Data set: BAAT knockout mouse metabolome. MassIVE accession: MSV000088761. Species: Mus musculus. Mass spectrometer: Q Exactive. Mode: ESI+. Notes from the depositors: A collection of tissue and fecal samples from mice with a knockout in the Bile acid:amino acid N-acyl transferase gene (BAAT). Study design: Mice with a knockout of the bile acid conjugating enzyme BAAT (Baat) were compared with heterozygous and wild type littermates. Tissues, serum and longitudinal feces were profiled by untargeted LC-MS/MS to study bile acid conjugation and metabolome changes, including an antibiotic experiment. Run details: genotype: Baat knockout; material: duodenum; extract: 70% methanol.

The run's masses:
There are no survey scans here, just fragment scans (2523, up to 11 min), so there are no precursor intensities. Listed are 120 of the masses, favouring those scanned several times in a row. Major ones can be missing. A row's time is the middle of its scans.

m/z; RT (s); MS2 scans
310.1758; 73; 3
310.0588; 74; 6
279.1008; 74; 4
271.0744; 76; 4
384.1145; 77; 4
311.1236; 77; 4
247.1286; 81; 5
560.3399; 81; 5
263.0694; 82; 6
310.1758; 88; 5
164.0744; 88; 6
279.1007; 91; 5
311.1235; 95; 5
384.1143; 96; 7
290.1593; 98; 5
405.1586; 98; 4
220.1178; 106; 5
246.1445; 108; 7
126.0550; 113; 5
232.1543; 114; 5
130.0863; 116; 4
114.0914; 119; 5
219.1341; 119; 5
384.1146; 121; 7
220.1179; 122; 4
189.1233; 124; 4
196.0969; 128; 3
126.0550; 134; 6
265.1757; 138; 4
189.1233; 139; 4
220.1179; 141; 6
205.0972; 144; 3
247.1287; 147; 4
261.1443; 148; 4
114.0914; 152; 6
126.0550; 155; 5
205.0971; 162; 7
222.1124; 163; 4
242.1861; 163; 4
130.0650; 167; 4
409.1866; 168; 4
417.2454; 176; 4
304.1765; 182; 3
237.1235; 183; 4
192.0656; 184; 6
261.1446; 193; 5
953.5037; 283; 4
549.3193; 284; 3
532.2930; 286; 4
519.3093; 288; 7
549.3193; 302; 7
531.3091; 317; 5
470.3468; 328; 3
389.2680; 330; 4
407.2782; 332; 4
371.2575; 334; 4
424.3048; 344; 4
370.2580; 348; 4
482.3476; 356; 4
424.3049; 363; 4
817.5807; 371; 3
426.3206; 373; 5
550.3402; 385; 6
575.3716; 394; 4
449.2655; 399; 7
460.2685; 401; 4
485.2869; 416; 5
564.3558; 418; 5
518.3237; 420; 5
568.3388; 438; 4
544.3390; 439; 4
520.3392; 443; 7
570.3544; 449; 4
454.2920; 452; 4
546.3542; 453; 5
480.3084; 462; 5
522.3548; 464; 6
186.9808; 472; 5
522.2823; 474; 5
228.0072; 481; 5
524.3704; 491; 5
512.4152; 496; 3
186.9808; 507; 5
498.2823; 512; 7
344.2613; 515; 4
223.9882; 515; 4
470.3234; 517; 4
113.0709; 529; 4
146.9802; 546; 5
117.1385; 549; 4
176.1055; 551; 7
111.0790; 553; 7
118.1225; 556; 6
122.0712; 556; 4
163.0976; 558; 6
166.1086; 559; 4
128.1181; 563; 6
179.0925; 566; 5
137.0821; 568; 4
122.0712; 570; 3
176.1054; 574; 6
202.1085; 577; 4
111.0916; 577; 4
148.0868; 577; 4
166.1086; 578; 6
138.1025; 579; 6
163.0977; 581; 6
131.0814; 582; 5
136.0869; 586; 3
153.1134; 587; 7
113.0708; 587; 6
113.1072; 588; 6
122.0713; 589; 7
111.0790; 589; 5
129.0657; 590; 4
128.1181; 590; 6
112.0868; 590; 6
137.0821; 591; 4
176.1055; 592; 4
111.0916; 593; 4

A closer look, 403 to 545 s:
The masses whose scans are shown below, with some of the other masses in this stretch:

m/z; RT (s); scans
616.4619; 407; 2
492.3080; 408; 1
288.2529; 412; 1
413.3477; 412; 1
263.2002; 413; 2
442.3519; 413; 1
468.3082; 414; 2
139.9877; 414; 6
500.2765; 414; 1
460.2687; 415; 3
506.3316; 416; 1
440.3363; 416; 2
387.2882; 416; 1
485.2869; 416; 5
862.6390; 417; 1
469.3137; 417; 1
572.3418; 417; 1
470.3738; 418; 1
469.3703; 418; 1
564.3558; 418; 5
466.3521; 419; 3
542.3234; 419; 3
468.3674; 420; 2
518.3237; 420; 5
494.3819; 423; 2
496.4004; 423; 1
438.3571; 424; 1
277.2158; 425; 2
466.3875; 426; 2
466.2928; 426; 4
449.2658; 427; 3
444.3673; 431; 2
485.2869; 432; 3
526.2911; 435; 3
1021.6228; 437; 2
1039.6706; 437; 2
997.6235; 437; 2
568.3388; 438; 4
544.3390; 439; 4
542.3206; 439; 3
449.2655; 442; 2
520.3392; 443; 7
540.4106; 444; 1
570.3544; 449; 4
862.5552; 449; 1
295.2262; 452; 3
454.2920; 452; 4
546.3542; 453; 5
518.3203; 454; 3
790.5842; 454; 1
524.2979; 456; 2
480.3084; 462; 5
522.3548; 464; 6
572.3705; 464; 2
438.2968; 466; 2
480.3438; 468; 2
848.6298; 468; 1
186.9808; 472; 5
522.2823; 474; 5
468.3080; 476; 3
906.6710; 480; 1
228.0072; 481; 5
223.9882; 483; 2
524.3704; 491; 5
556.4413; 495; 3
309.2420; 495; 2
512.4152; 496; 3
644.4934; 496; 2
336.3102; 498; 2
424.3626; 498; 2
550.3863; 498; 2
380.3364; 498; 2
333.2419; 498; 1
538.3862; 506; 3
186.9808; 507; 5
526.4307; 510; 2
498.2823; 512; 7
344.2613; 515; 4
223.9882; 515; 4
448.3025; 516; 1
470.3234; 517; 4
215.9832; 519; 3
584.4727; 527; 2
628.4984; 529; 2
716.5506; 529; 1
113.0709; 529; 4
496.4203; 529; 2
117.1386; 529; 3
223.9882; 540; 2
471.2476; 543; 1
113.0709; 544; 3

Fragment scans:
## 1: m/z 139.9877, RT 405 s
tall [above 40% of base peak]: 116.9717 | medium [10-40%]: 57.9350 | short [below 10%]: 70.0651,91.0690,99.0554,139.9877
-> Likely inorganic or metal-containing ion. Estimated probability 0.80.

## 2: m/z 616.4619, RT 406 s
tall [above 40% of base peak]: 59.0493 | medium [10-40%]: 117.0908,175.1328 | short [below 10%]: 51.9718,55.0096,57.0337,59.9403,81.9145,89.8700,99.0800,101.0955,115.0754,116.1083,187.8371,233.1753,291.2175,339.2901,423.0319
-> [M+NH4]+ of C30H62O11, probably PPG (10), CC(O)COC(C)COC(C)COC(C)COC(C)COC(C)COC(C)COC(C)COC(C)COC(C)CO. Estimated probability 0.81. Likely class: Organooxygen compounds.
Peak assignments:
m/z 57.0337 C3H5O+
m/z 59.0493 C3H7O+
m/z 117.0908 C6H13O2+
m/z 175.1328 C9H19O3+
m/z 233.1753 C12H25O4+
Chance of each structure for C30H62O11 [M+NH4]+:
81% PPG (10), CC(O)COC(C)COC(C)COC(C)COC(C)COC(C)COC(C)COC(C)COC(C)COC(C)CO
6% CC(O)COC(C)COC(C)COC(C)COC(C)COCC(C)OCC(C)OCC(C)OCC(C)OCC(C)O
13% other

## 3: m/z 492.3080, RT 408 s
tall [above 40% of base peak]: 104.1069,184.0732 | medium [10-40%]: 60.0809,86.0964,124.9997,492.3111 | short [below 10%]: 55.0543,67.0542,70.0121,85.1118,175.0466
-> [M+H]+ of LPC 16:2, C24H46NO7P (rule-based lipid annotation). The chain is known only by its carbons and double bonds.
Peak assignments:
m/z 55.0543 C4H7+
m/z 60.0809 C3H10N+
m/z 67.0542 C5H7+
m/z 86.0964 C5H12N+
m/z 104.1069 C5H14NO+
m/z 124.9997 C2H6O4P+
m/z 184.0732 C5H15NO4P+
m/z 492.3111 precursor

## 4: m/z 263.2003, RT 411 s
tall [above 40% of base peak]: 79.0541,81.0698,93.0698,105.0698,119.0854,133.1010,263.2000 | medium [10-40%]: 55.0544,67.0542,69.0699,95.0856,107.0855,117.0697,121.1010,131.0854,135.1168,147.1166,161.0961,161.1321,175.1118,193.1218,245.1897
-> A weak lead: FA 17:3;O, C17H28O3, [M+H-H2O]+. Estimated probability 0.68.
Peak assignments:
m/z 55.0544 C4H7+
m/z 67.0542 C5H7+
m/z 69.0699 C5H9+
m/z 79.0541 C6H7+
m/z 81.0698 C6H9+
m/z 93.0698 C7H9+
m/z 95.0856 C7H11+
m/z 105.0698 C8H9+
m/z 107.0855 C8H11+
m/z 117.0697 C9H9+
m/z 119.0854 C9H11+
m/z 121.1010 C9H13+
m/z 131.0854 C10H11+
m/z 133.1010 C10H13+
m/z 135.1168 C10H15+
m/z 147.1166 C11H15+
m/z 161.0961 C11H13O+
m/z 161.1321 C12H17+
m/z 175.1118 C12H15O+ (C5H12O lost)
m/z 193.1218 C12H17O2+ (C5H10 lost)
m/z 245.1897 C17H25O+ (H2O lost)
m/z 263.2000 precursor

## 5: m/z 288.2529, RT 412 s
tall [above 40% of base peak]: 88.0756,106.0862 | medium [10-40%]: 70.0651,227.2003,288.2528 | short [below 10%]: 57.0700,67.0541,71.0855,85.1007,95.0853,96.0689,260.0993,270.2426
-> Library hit: Lauryl diethanolamide; C16H33NO3; [M+H]+; CCCCCCCCCCCC(=O)N(CCO)CCO. Branching and double-bond position are not determined by this spectrum. Compound class: Lipids and lipid-like molecules > Fatty Acyls.
Peak assignments:
m/z 57.0700 C4H9+
m/z 67.0541 C5H7+
m/z 70.0651 C4H8N+
m/z 71.0855 C5H11+
m/z 85.1007 C6H13+
m/z 88.0756 C4H10NO+
m/z 95.0853 C7H11+
m/z 106.0862 C4H12NO2+
m/z 227.2003 C14H27O2+ (C2H7NO lost)
m/z 270.2426 C16H32NO2+ (H2O lost)
m/z 288.2528 precursor

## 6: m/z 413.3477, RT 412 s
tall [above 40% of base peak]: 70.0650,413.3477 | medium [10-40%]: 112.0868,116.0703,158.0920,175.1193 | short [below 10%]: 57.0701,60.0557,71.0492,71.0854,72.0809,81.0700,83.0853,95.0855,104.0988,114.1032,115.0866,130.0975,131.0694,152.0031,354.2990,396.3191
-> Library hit: C16:0 N-Acyl Arginine; C22H44N4O3; [M+H]+; CCCCCCCCCCCCCCCC(=O)NC(CCCN=C(N)N)C(=O)O. The spectrum does not place double bonds or branches.
Peak assignments:
m/z 57.0701 C4H9+
m/z 70.0650 C4H8N+
m/z 71.0492 C4H7O+
m/z 71.0854 C5H11+
m/z 72.0809 C4H10N+
m/z 81.0700 C6H9+
m/z 83.0853 C6H11+
m/z 95.0855 C7H11+
m/z 112.0868 C5H10N3+
m/z 114.1032 C5H12N3+
m/z 115.0866 C5H11N2O+
m/z 116.0703 C5H10NO2+
m/z 130.0975 C5H12N3O+
m/z 158.0920 C6H12N3O2+
m/z 175.1193 C6H15N4O2+
m/z 354.2990 C21H40NO3+ (CH5N3 lost)
m/z 413.3477 precursor

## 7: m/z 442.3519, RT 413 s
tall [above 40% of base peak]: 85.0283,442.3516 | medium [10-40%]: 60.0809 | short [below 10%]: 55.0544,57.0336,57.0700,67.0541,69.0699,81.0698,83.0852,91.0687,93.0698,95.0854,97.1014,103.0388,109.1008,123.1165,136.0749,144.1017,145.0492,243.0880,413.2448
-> CAR 18:1;O, C25H47NO5, [M+H]+; acylcarnitine by its class-specific fragments. The places of the oxygens and of any double bond are not determined.
Peak assignments:
m/z 60.0809 C3H10N+
m/z 85.0283 C4H5O2+
m/z 442.3516 precursor

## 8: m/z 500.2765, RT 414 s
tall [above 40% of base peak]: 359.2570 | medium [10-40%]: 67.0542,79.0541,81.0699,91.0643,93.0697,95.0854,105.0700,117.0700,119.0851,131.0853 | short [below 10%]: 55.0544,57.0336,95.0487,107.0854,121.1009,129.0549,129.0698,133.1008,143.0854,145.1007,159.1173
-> lysophosphatidylethanolamine; LPE 20:5; C25H42NO7P; [M+H]+.
Peak assignments:
m/z 55.0544 C4H7+
m/z 57.0336 C3H5O+
m/z 67.0542 C5H7+
m/z 79.0541 C6H7+
m/z 81.0699 C6H9+
m/z 93.0697 C7H9+
m/z 95.0487 C6H7O+
m/z 95.0854 C7H11+
m/z 105.0700 C8H9+
m/z 107.0854 C8H11+
m/z 117.0700 C9H9+
m/z 119.0851 C9H11+
m/z 121.1009 C9H13+
m/z 129.0549 C6H9O3+
m/z 129.0698 C10H9+
m/z 131.0853 C10H11+
m/z 133.1008 C10H13+
m/z 143.0854 C11H11+
m/z 145.1007 C11H13+
m/z 159.1173 C12H15+
m/z 359.2570 C23H35O3+

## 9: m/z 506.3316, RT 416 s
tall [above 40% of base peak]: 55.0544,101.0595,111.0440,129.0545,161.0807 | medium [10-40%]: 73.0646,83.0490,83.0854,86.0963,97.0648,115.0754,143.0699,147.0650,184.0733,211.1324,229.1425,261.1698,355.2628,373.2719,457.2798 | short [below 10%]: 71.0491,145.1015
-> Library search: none. Tentative formulas, best first: C25H48NO9+, score 0.75. If C25H48NO9+: fragments: 457.2798 C24H41O8+, 373.2719 C24H37O3+, 355.2628 C24H35O2+, 261.1698 C13H25O5+, 229.1425 C12H21O4+, 211.1324 C12H19O3+, 161.0807 C7H13O4+, 147.0650 C6H11O4+, 145.1015 C11H13+, 143.0699 C7H11O3+, 129.0545 C6H9O3+, 115.0754 C6H11O2+, 111.0440 C6H7O2+, 101.0595 C5H9O2+, 97.0648 C6H9O+, 83.0854 C6H11+, 83.0490 C5H7O+, 73.0646 C4H9O+, 71.0491 C4H7O+, 55.0544 C4H7+.

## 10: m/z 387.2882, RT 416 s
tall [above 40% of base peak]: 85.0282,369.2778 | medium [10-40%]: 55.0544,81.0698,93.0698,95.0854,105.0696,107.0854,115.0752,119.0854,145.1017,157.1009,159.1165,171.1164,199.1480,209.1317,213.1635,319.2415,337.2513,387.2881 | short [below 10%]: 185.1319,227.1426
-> Ion formula C25H39O3+; adduct and structure open. Estimated probability 1.00. Likely class: Steroids and steroid derivatives.
Peak assignments:
m/z 55.0544 C4H7+
m/z 81.0698 C6H9+
m/z 85.0282 C4H5O2+
m/z 93.0698 C7H9+
m/z 95.0854 C7H11+
m/z 105.0696 C8H9+
m/z 107.0854 C8H11+
m/z 115.0752 C6H11O2+
m/z 119.0854 C9H11+
m/z 145.1017 C11H13+
m/z 157.1009 C12H13+
m/z 159.1165 C12H15+
m/z 171.1164 C13H15+
m/z 185.1319 C14H17+
m/z 199.1480 C15H19+
m/z 209.1317 C16H17+
m/z 213.1635 C16H21+
m/z 227.1426 C16H19O+
m/z 319.2415 C24H31+
m/z 337.2513 C24H33O+
m/z 369.2778 C25H37O2+ (H2O lost)
m/z 387.2881 precursor

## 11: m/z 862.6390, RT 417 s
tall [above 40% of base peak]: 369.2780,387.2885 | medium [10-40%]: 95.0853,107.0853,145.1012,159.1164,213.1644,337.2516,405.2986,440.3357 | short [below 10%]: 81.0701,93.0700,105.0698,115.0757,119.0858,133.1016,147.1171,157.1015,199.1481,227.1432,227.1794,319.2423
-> Tentatively Cholic Acid, Methyl Ester, COC(=O)CCC(C)C1CCC2C3C(O)CC4CC(O)CCC4(C)C3CC(O)C12C or a related isomer (C25H42O5, [2M+NH4]+). Estimated probability 0.61. Likely class: Steroids and steroid derivatives. Another ion of the same compound would help confirm this.
Peak assignments:
m/z 81.0701 C6H9+
m/z 93.0700 C7H9+
m/z 95.0853 C7H11+
m/z 105.0698 C8H9+
m/z 107.0853 C8H11+
m/z 115.0757 C6H11O2+
m/z 119.0858 C9H11+
m/z 133.1016 C10H13+
m/z 145.1012 C11H13+
m/z 147.1171 C11H15+
m/z 157.1015 C12H13+
m/z 159.1164 C12H15+
m/z 199.1481 C15H19+
m/z 213.1644 C16H21+
m/z 227.1432 C16H19O+
m/z 227.1794 C17H23+
m/z 319.2423 C24H31+
m/z 337.2516 C24H33O+
m/z 369.2780 C25H37O2+
m/z 387.2885 C25H39O3+
m/z 405.2986 C25H41O4+
m/z 440.3357 C25H46NO5+

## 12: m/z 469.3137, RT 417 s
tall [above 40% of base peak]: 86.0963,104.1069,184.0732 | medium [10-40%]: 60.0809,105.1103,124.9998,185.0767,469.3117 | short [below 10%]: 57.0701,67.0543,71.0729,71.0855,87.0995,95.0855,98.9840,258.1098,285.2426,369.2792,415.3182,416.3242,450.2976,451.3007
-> Ion formula probably C22H47NO7P+. What was isolated is the M+1 isotope of that ion. Estimated probability 0.70.

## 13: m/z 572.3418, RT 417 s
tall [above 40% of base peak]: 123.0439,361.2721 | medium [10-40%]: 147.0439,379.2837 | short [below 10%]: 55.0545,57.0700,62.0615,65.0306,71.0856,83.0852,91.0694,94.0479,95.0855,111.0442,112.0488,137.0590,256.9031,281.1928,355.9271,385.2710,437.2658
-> Ion C29H50NO10+, likely [M+NH4]+ of C29H46O10; structure open. Estimated probability 0.97.
Peak assignments:
m/z 55.0545 C4H7+
m/z 57.0700 C4H9+
m/z 71.0856 C5H11+
m/z 95.0855 C7H11+
m/z 111.0442 C6H7O2+
m/z 123.0439 C7H7O2+
m/z 137.0590 C8H9O2+
m/z 147.0439 C9H7O2+
m/z 361.2721 C23H37O3+
m/z 379.2837 C23H39O4+
Chance of each structure for C29H46O10 [M+NH4]+:
17% O=C(O)CCCCCCCCCCCCCCCCc1cc(O)cc(OC2OC(C(=O)O)C(O)C(O)C2O)c1 (in silico)
83% other

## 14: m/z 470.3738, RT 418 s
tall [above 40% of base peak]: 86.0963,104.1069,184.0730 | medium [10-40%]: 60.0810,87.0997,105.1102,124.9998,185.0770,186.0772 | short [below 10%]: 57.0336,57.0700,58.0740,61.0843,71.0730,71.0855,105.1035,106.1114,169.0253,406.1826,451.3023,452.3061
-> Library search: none. No confident formula. By mass alone: 104.1069 C5H14NO+, 86.0963 C5H12N+, 60.0810 C3H10N+, 57.0700 C4H9+. Commonly read as 104.1069 (choline), though other structures fit.

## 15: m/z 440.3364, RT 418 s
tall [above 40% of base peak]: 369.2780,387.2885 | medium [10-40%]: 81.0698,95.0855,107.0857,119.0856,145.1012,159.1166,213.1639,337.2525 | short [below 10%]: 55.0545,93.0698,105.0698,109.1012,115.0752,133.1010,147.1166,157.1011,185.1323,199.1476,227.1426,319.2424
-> Elutes with scan 11, and together they fit one molecule, C25H42O5, as [2M+NH4]+ there and [M+NH4]+ here. That would make the ion C25H46NO5+.
Peak assignments:
m/z 55.0545 C4H7+
m/z 81.0698 C6H9+
m/z 93.0698 C7H9+
m/z 95.0855 C7H11+
m/z 105.0698 C8H9+
m/z 107.0857 C8H11+
m/z 109.1012 C8H13+
m/z 115.0752 C6H11O2+
m/z 119.0856 C9H11+
m/z 133.1010 C10H13+
m/z 145.1012 C11H13+
m/z 147.1166 C11H15+
m/z 157.1011 C12H13+
m/z 159.1166 C12H15+
m/z 185.1323 C14H17+
m/z 199.1476 C15H19+
m/z 213.1639 C16H21+
m/z 227.1426 C16H19O+
m/z 337.2525 C24H33O+
m/z 369.2780 C25H37O2+
m/z 387.2885 C25H39O3+ (2 H2O + NH3 lost)

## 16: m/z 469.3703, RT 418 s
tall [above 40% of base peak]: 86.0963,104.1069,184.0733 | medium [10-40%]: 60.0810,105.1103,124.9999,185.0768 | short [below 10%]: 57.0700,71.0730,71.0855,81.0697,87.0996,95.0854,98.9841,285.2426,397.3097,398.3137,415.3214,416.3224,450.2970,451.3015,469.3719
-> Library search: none. No confident formula. By mass alone: 104.1069 C5H14NO+, 86.0963 C5H12N+, 60.0810 C3H10N+. Commonly read as 104.1069 (choline), though other structures fit.

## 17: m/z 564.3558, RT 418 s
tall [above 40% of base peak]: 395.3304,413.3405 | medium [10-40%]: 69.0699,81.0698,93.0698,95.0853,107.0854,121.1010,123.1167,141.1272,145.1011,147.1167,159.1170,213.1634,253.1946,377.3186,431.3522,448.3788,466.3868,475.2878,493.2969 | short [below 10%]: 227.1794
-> Ion C28H54NO8S+, likely [M+NH4]+ of C28H50O8S; structure open. Estimated probability 0.84. Likely class: Steroids and steroid derivatives.
Peak assignments:
m/z 69.0699 C5H9+
m/z 81.0698 C6H9+
m/z 93.0698 C7H9+
m/z 95.0853 C7H11+
m/z 107.0854 C8H11+
m/z 121.1010 C9H13+
m/z 123.1167 C9H15+
m/z 141.1272 C9H17O+
m/z 145.1011 C11H13+
m/z 147.1167 C11H15+
m/z 159.1170 C12H15+
m/z 213.1634 C16H21+
m/z 227.1794 C17H23+
m/z 253.1946 C19H25+
m/z 466.3868 C28H52NO4+ (H2O4S lost)
m/z 475.2878 C28H43O4S+
m/z 493.2969 C28H45O5S+
Chance of each structure for C28H50O8S [M+NH4]+:
13% CC(CCC(C)(O)C(C)(C)OS(=O)(=O)O)C1CCC2C3C(O)CC4CC(O)CCC4(C)C3CC(O)C12C (in silico)
87% other

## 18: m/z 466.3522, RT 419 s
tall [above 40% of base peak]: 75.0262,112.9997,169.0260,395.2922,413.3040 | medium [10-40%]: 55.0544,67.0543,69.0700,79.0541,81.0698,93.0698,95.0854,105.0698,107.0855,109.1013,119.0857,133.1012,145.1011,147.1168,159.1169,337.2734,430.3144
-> Ion formula probably C27H48NO5+. Estimated probability 0.69.
Peak assignments:
m/z 55.0544 C4H7+
m/z 67.0543 C5H7+
m/z 69.0700 C5H9+
m/z 79.0541 C6H7+
m/z 81.0698 C6H9+
m/z 93.0698 C7H9+
m/z 95.0854 C7H11+
m/z 105.0698 C8H9+
m/z 107.0855 C8H11+
m/z 109.1013 C8H13+
m/z 119.0857 C9H11+
m/z 133.1012 C10H13+
m/z 145.1011 C11H13+
m/z 147.1168 C11H15+
m/z 159.1169 C12H15+
m/z 337.2734 C21H37O3+
m/z 413.3040 C27H41O3+ (2 H2O + NH3 lost)

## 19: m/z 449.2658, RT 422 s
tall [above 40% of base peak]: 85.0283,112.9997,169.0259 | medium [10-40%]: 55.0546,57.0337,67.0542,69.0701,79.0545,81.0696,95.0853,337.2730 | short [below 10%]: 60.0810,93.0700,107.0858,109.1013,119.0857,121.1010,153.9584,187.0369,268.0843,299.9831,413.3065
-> Tentatively CCCCCC=CCC=CCCCCCCCC(=O)OCC(O)COP(=O)(O)OC or a related isomer (C22H41O7P, [M+H]+). Estimated probability 0.52.
Peak assignments:
m/z 55.0546 C4H7+
m/z 57.0337 C3H5O+
m/z 67.0542 C5H7+
m/z 69.0701 C5H9+
m/z 79.0545 C6H7+
m/z 81.0696 C6H9+
m/z 85.0283 C4H5O2+
m/z 93.0700 C7H9+
m/z 95.0853 C7H11+
m/z 107.0858 C8H11+
m/z 109.1013 C8H13+
m/z 112.9997 CH6O4P+
m/z 119.0857 C9H11+
m/z 121.1010 C9H13+
m/z 169.0259 C4H10O5P+
m/z 187.0369 C4H12O6P+
m/z 337.2730 C21H37O3+

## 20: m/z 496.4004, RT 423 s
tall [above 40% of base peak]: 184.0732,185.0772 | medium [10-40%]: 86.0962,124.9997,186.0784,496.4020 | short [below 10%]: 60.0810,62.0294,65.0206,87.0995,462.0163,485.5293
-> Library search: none. No confident formula. By mass alone: 86.0962 C5H12N+, 60.0810 C3H10N+.

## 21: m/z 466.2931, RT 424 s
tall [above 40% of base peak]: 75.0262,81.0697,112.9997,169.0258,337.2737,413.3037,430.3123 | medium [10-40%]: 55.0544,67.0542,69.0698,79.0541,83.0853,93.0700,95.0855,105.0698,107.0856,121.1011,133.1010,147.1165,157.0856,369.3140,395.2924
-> Tentatively CCCCCC=CCC=CCCCCCCCC(=O)OCC(O)COP(=O)(O)OC or a related isomer (C22H41O7P, [M+NH4]+). Estimated probability 0.53. Likely class: Glycerophospholipids. This scan alone may not settle the call.
Peak assignments:
m/z 55.0544 C4H7+
m/z 67.0542 C5H7+
m/z 69.0698 C5H9+
m/z 79.0541 C6H7+
m/z 81.0697 C6H9+
m/z 83.0853 C6H11+
m/z 93.0700 C7H9+
m/z 95.0855 C7H11+
m/z 105.0698 C8H9+
m/z 107.0856 C8H11+
m/z 112.9997 CH6O4P+
m/z 121.1011 C9H13+
m/z 133.1010 C10H13+
m/z 147.1165 C11H15+
m/z 157.0856 C8H13O3+
m/z 169.0258 C4H10O5P+
m/z 337.2737 C21H37O3+
m/z 395.2924 C20H44O5P+ (C2HNO2 lost)

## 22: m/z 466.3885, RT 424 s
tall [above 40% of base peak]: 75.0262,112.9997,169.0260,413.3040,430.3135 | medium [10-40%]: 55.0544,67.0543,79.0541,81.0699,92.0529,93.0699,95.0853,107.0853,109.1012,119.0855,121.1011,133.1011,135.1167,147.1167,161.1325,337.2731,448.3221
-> Ion formula C28H52NO4+; adduct and structure open. This scan alone may not settle the call. Much of the strong signal is not assigned to this ion.

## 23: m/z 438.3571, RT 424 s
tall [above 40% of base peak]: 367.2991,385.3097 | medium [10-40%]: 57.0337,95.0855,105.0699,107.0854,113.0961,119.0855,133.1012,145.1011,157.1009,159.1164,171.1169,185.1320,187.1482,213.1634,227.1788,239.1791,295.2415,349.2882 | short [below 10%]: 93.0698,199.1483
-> Tentatively CCC(=O)CCC(C)C1CCC2C3C(O)CC4CC(O)CCC4(C)C3CC(O)C12C or a related isomer (C26H44O4, [M+NH4]+). Estimated probability 0.51. Likely class: Steroids and steroid derivatives.
Peak assignments:
m/z 57.0337 C3H5O+
m/z 93.0698 C7H9+
m/z 95.0855 C7H11+
m/z 105.0699 C8H9+
m/z 107.0854 C8H11+
m/z 113.0961 C7H13O+
m/z 119.0855 C9H11+
m/z 133.1012 C10H13+
m/z 145.1011 C11H13+
m/z 157.1009 C12H13+
m/z 159.1164 C12H15+
m/z 171.1169 C13H15+
m/z 185.1320 C14H17+
m/z 187.1482 C14H19+
m/z 199.1483 C15H19+
m/z 213.1634 C16H21+
m/z 227.1788 C17H23+
m/z 239.1791 C18H23+
m/z 349.2882 C26H37+
m/z 367.2991 C26H39O+
m/z 385.3097 C26H41O2+ (2 H2O + NH3 lost)
Chance of each structure for C26H44O4 [M+NH4]+:
40% CCC(=O)CCC(C)C1CCC2C3C(O)CC4CC(O)CCC4(C)C3CC(O)C12C
7% CC(C=O)CC(C)C1CCC2C3C(O)C(C)C4CC(O)CCC4(C)C3CC(O)C12C
4% CC(=O)CCC(C)C1CCC2C3C(O)CC4(C)CC(O)CCC4(C)C3CC(O)C12C
4% CCC(=O)CCC(C)C1CCC2C3CC(O)C4CC(O)CCC4(C)C3CC(O)C12C
45% other

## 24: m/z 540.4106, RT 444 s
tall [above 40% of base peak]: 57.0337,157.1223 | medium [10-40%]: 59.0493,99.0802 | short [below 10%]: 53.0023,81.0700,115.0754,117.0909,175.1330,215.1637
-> Ion C27H58NO9+, likely [M+NH4]+ of C27H54O9; structure open. Estimated probability 0.88. Likely class: Organooxygen compounds.
Peak assignments:
m/z 53.0023 C3HO+
m/z 57.0337 C3H5O+
m/z 59.0493 C3H7O+
m/z 81.0700 C6H9+
m/z 99.0802 C6H11O+
m/z 115.0754 C6H11O2+
m/z 117.0909 C6H13O2+
m/z 157.1223 C9H17O2+
m/z 175.1330 C9H19O3+
m/z 215.1637 C12H23O3+
Chance of each structure for C27H54O9 [M+NH4]+:
19% C=CCOCC(C)OCC(C)OCC(C)OCC(C)OCC(C)OCC(C)OCC(C)OCC(C)O (in silico)
3% C=CCOC(C)COC(C)COC(C)COC(C)COC(C)COC(C)COC(C)COC(C)CO (in silico)
78% other

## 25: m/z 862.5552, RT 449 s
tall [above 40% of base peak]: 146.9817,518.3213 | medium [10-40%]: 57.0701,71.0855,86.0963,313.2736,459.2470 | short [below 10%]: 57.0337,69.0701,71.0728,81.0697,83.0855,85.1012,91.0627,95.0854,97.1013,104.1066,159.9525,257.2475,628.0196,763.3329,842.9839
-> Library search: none. No confident formula. By mass alone: 97.1013 C7H13+, 95.0854 C7H11+, 86.0963 C5H12N+, 85.1012 C6H13+, 83.0855 C6H11+, 81.0697 C6H9+, 71.0855 C5H11+, 57.0701 C4H9+, 57.0337 C3H5O+. Commonly read as 86.0963 (leucine or isoleucine immonium), though other structures fit.

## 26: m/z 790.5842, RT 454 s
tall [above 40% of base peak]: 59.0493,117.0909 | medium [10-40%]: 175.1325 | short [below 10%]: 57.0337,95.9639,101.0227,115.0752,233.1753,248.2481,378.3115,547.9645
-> [M+NH4]+ of C39H80O14, probably CC(O)COC(C)COC(C)COC(C)COC(C)COC(C)COC(C)COC(C)COC(C)COC(C)COC(C)COC(C)COC(C)CO. Estimated probability 0.77. Likely class: Organooxygen compounds.
Peak assignments:
m/z 57.0337 C3H5O+
m/z 59.0493 C3H7O+
m/z 115.0752 C6H11O2+
m/z 117.0909 C6H13O2+
m/z 175.1325 C9H19O3+
m/z 233.1753 C12H25O4+
Chance of each structure for C39H80O14 [M+NH4]+:
77% CC(O)COC(C)COC(C)COC(C)COC(C)COC(C)COC(C)COC(C)COC(C)COC(C)COC(C)COC(C)COC(C)CO
23% other

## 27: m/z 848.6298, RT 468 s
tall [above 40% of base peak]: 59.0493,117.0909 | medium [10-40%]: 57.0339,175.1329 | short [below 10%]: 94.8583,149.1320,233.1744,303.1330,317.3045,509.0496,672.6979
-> [M+NH4]+ of C42H86O15, probably CC(O)COC(C)COC(C)COC(C)COC(C)COC(C)COC(C)COC(C)COC(C)COC(C)COC(C)COC(C)COC(C)COC(C)CO. Estimated probability 0.79. Likely class: Organooxygen compounds.
Peak assignments:
m/z 57.0339 C3H5O+
m/z 59.0493 C3H7O+
m/z 117.0909 C6H13O2+
m/z 149.1320 C11H17+
m/z 175.1329 C9H19O3+
m/z 233.1744 C12H25O4+
Chance of each structure for C42H86O15 [M+NH4]+:
79% CC(O)COC(C)COC(C)COC(C)COC(C)COC(C)COC(C)COC(C)COC(C)COC(C)COC(C)COC(C)COC(C)COC(C)CO
21% other

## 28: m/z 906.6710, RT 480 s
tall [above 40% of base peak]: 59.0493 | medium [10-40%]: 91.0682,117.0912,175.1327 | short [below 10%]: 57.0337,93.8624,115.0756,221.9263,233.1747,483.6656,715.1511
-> [M+NH4]+ of C45H92O16, probably CC(O)COC(C)COC(C)COC(C)COC(C)COC(C)COC(C)COC(C)COC(C)COC(C)COC(C)COC(C)COC(C)COC(C)COC(C)CO. Estimated probability 0.77. Likely class: Organooxygen compounds.
Peak assignments:
m/z 57.0337 C3H5O+
m/z 59.0493 C3H7O+
m/z 115.0756 C6H11O2+
m/z 117.0912 C6H13O2+
m/z 175.1327 C9H19O3+
m/z 233.1747 C12H25O4+
Chance of each structure for C45H92O16 [M+NH4]+:
77% CC(O)COC(C)COC(C)COC(C)COC(C)COC(C)COC(C)COC(C)COC(C)COC(C)COC(C)COC(C)COC(C)COC(C)COC(C)CO
23% other

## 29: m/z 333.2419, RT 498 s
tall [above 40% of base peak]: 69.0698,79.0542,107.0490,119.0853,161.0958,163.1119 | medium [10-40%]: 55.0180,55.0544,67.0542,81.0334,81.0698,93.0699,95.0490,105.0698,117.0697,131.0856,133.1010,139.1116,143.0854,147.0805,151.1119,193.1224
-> A weak lead: FA 20:5;O methyl ester, C21H32O3, [M+H]+. Estimated probability 0.56.
Peak assignments:
m/z 55.0180 C3H3O+
m/z 55.0544 C4H7+
m/z 67.0542 C5H7+
m/z 69.0698 C5H9+
m/z 79.0542 C6H7+
m/z 81.0334 C5H5O+
m/z 81.0698 C6H9+
m/z 93.0699 C7H9+
m/z 95.0490 C6H7O+
m/z 105.0698 C8H9+
m/z 107.0490 C7H7O+
m/z 117.0697 C9H9+
m/z 119.0853 C9H11+
m/z 131.0856 C10H11+
m/z 133.1010 C10H13+
m/z 139.1116 C9H15O+
m/z 143.0854 C11H11+
m/z 147.0805 C10H11O+
m/z 151.1119 C10H15O+
m/z 161.0958 C11H13O+
m/z 163.1119 C11H15O+
m/z 193.1224 C12H17O2+

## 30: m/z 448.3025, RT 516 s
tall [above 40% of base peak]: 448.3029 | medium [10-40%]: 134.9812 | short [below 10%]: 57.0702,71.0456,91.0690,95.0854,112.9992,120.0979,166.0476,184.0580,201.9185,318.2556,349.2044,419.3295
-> Ion formula C24H43NNaO5+; adduct and structure open. Another ion of the same compound would help confirm this.

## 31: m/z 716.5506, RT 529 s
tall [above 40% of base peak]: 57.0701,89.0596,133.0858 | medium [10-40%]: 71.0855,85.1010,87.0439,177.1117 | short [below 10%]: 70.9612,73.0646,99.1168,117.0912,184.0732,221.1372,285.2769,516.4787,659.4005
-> Tentatively CCCCCCCCCCCCCCOCCOCCOCCOCCOCCOCCOCCOCCOCCOCCOCCO or a related isomer (C36H74O12, [M+NH4]+). Estimated probability 0.56. Likely class: Organooxygen compounds.
Peak assignments:
m/z 57.0701 C4H9+
m/z 71.0855 C5H11+
m/z 73.0646 C4H9O+
m/z 85.1010 C6H13+
m/z 87.0439 C4H7O2+
m/z 89.0596 C4H9O2+
m/z 99.1168 C7H15+
m/z 117.0912 C6H13O2+
m/z 133.0858 C6H13O3+
m/z 177.1117 C8H17O4+
m/z 221.1372 C10H21O5+

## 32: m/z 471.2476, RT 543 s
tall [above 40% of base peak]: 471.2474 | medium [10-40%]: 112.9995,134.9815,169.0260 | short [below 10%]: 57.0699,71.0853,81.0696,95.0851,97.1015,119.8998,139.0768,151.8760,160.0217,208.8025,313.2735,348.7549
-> Ion C22H41NaO7P+, likely [M+Na]+ of C22H41O7P; structure open. This scan alone may not settle the call. Estimated probability 0.76.
Peak assignments:
m/z 57.0699 C4H9+
m/z 71.0853 C5H11+
m/z 81.0696 C6H9+
m/z 95.0851 C7H11+
m/z 97.1015 C7H13+
m/z 134.9815 CH5NaO4P+
m/z 313.2735 C19H37O3+
m/z 471.2474 precursor
Chance of each structure for C22H41O7P [M+Na]+:
40% CCCCCC=CCC=CCCCCCCCC(=O)OCC(O)COP(=O)(O)OC
3% CCCCCC=CCC=CCCCCCCCC(=O)OC(CO)COP(=O)(O)OC (in silico)
57% other

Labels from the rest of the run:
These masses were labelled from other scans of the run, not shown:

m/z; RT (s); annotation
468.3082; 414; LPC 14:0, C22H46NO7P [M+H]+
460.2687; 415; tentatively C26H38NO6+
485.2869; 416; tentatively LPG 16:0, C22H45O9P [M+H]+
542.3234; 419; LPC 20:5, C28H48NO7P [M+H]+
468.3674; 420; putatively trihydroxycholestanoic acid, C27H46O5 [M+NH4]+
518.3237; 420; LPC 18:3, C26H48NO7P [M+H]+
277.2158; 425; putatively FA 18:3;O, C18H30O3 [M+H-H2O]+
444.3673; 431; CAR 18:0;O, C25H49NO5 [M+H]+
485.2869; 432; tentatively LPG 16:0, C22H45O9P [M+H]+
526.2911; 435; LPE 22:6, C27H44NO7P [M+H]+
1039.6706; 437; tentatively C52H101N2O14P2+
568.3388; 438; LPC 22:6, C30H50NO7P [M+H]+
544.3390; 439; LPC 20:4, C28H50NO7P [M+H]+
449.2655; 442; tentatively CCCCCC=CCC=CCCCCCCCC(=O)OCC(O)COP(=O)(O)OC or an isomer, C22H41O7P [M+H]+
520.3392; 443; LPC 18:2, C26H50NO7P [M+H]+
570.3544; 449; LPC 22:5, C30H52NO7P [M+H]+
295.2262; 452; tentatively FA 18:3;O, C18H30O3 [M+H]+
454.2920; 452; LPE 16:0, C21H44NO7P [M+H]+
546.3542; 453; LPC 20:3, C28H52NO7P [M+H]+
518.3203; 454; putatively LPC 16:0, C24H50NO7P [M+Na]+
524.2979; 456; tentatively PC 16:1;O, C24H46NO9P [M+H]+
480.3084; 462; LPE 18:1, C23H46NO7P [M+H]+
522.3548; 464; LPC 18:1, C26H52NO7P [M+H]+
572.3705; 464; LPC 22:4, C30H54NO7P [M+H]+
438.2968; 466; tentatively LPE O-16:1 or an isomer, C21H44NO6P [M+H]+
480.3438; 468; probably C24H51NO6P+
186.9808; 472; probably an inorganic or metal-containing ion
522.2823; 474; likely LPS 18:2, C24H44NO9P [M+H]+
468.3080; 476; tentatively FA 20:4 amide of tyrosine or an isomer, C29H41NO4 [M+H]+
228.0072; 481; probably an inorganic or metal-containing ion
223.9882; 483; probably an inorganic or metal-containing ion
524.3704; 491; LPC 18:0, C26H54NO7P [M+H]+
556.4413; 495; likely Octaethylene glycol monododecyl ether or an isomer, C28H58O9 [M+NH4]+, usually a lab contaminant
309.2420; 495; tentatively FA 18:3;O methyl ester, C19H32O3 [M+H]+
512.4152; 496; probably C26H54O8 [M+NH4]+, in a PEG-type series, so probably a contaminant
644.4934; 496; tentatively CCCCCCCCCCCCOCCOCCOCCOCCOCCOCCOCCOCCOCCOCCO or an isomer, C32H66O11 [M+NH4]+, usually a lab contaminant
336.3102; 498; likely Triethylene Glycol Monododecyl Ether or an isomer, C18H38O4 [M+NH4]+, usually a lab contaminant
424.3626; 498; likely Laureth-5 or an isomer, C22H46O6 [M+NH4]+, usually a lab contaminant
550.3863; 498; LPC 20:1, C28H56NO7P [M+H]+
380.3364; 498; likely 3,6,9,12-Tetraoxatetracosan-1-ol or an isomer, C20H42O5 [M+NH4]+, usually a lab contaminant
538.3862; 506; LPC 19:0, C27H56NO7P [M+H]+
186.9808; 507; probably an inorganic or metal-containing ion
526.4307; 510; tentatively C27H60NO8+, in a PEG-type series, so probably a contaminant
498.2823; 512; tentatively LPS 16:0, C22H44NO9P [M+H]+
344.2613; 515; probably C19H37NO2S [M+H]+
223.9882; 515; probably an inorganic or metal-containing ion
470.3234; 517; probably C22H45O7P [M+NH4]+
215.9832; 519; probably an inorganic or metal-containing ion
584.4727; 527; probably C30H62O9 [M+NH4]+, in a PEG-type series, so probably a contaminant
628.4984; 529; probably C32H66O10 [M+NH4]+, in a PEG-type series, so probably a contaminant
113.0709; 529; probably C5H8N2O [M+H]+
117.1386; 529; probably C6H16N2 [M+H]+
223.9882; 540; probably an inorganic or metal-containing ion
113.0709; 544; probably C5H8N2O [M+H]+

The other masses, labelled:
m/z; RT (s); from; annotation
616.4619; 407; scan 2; likely PPG (10), C30H62O11 [M+NH4]+, usually a lab contaminant
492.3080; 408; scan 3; LPC 16:2, C24H46NO7P [M+H]+
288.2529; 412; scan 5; putatively Lauryl diethanolamide or an isomer, C16H33NO3 [M+H]+, usually a lab contaminant
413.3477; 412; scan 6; putatively C16:0 N-Acyl Arginine or an isomer, C22H44N4O3 [M+H]+
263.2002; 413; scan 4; tentatively FA 17:3;O, C17H28O3 [M+H-H2O]+
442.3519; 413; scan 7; CAR 18:1;O, C25H47NO5 [M+H]+
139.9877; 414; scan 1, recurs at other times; probably an inorganic or metal-containing ion (perhaps background, or a peak's tail)
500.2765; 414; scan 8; LPE 20:5, C25H42NO7P [M+H]+
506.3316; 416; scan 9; not assigned
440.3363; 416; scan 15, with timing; probably [M+NH4]+ of the molecule that gives 862.6390 (tentatively Cholic Acid, Methyl Ester or an isomer)
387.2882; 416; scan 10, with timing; probably [M+H-2H2O]+ of the molecule that gives 862.6390 (tentatively Cholic Acid, Methyl Ester or an isomer)
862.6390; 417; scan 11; tentatively Cholic Acid, Methyl Ester or an isomer, C25H42O5 [2M+NH4]+
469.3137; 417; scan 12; perhaps an isotope peak of C22H47NO7P+
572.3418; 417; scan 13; probably C29H46O10 [M+NH4]+
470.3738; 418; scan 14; not assigned
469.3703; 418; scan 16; not assigned
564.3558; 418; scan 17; probably C28H50O8S [M+NH4]+
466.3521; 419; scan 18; tentatively C27H48NO5+
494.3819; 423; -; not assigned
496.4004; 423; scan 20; not assigned
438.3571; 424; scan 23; tentatively CCC(=O)CCC(C)C1CCC2C3C(O)CC4CC(O)CCC4(C)C3CC(O)C12C or an isomer, C26H44O4 [M+NH4]+
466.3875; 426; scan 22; probably C28H52NO4+ (the spectrum may be mixed)
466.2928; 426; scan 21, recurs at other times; tentatively CCCCCC=CCC=CCCCCCCCC(=O)OCC(O)COP(=O)(O)OC or an isomer, C22H41O7P [M+NH4]+ (perhaps background, or a peak's tail)
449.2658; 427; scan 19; tentatively CCCCCC=CCC=CCCCCCCCC(=O)OCC(O)COP(=O)(O)OC or an isomer, C22H41O7P [M+H]+
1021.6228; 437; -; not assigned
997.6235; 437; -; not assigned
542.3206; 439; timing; probably [M+Na]+ of the molecule that gives 520.3392 (LPC 18:2)
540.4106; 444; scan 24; probably C27H54O9 [M+NH4]+
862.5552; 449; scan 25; not assigned
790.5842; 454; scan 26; likely CC(O)COC(C)COC(C)COC(C)COC(C)COC(C)COC(C)COC(C)COC(C)COC(C)COC(C)COC(C)COC(C)CO, C39H80O14 [M+NH4]+, usually a lab contaminant
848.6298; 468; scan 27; likely CC(O)COC(C)COC(C)COC(C)COC(C)COC(C)COC(C)COC(C)COC(C)COC(C)COC(C)COC(C)COC(C)COC(C)CO, C42H86O15 [M+NH4]+, usually a lab contaminant
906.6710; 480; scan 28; likely CC(O)COC(C)COC(C)COC(C)COC(C)COC(C)COC(C)COC(C)COC(C)COC(C)COC(C)COC(C)COC(C)COC(C)COC(C)CO, C45H92O16 [M+NH4]+, usually a lab contaminant
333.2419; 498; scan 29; tentatively FA 20:5;O methyl ester, C21H32O3 [M+H]+
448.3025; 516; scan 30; probably C24H43NNaO5+
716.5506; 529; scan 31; tentatively CCCCCCCCCCCCCCOCCOCCOCCOCCOCCOCCOCCOCCOCCOCCOCCO or an isomer, C36H74O12 [M+NH4]+, usually a lab contaminant
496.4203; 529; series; likely an ethoxylated polymer, one of a series with steps of C2H4O
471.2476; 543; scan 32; probably C22H41O7P [M+Na]+

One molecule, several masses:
- At 417 s, 3 masses probably come from one molecule, tentatively Cholic Acid, Methyl Ester or an isomer (C25H42O5): 862.6390 [2M+NH4]+, 440.3363 [M+NH4]+ and 387.2882 [M+H-2H2O]+.
- At 443 s, 2 masses probably come from one molecule, LPC 18:2 (C26H50NO7P): 520.3392 [M+H]+ and 542.3206 [M+Na]+.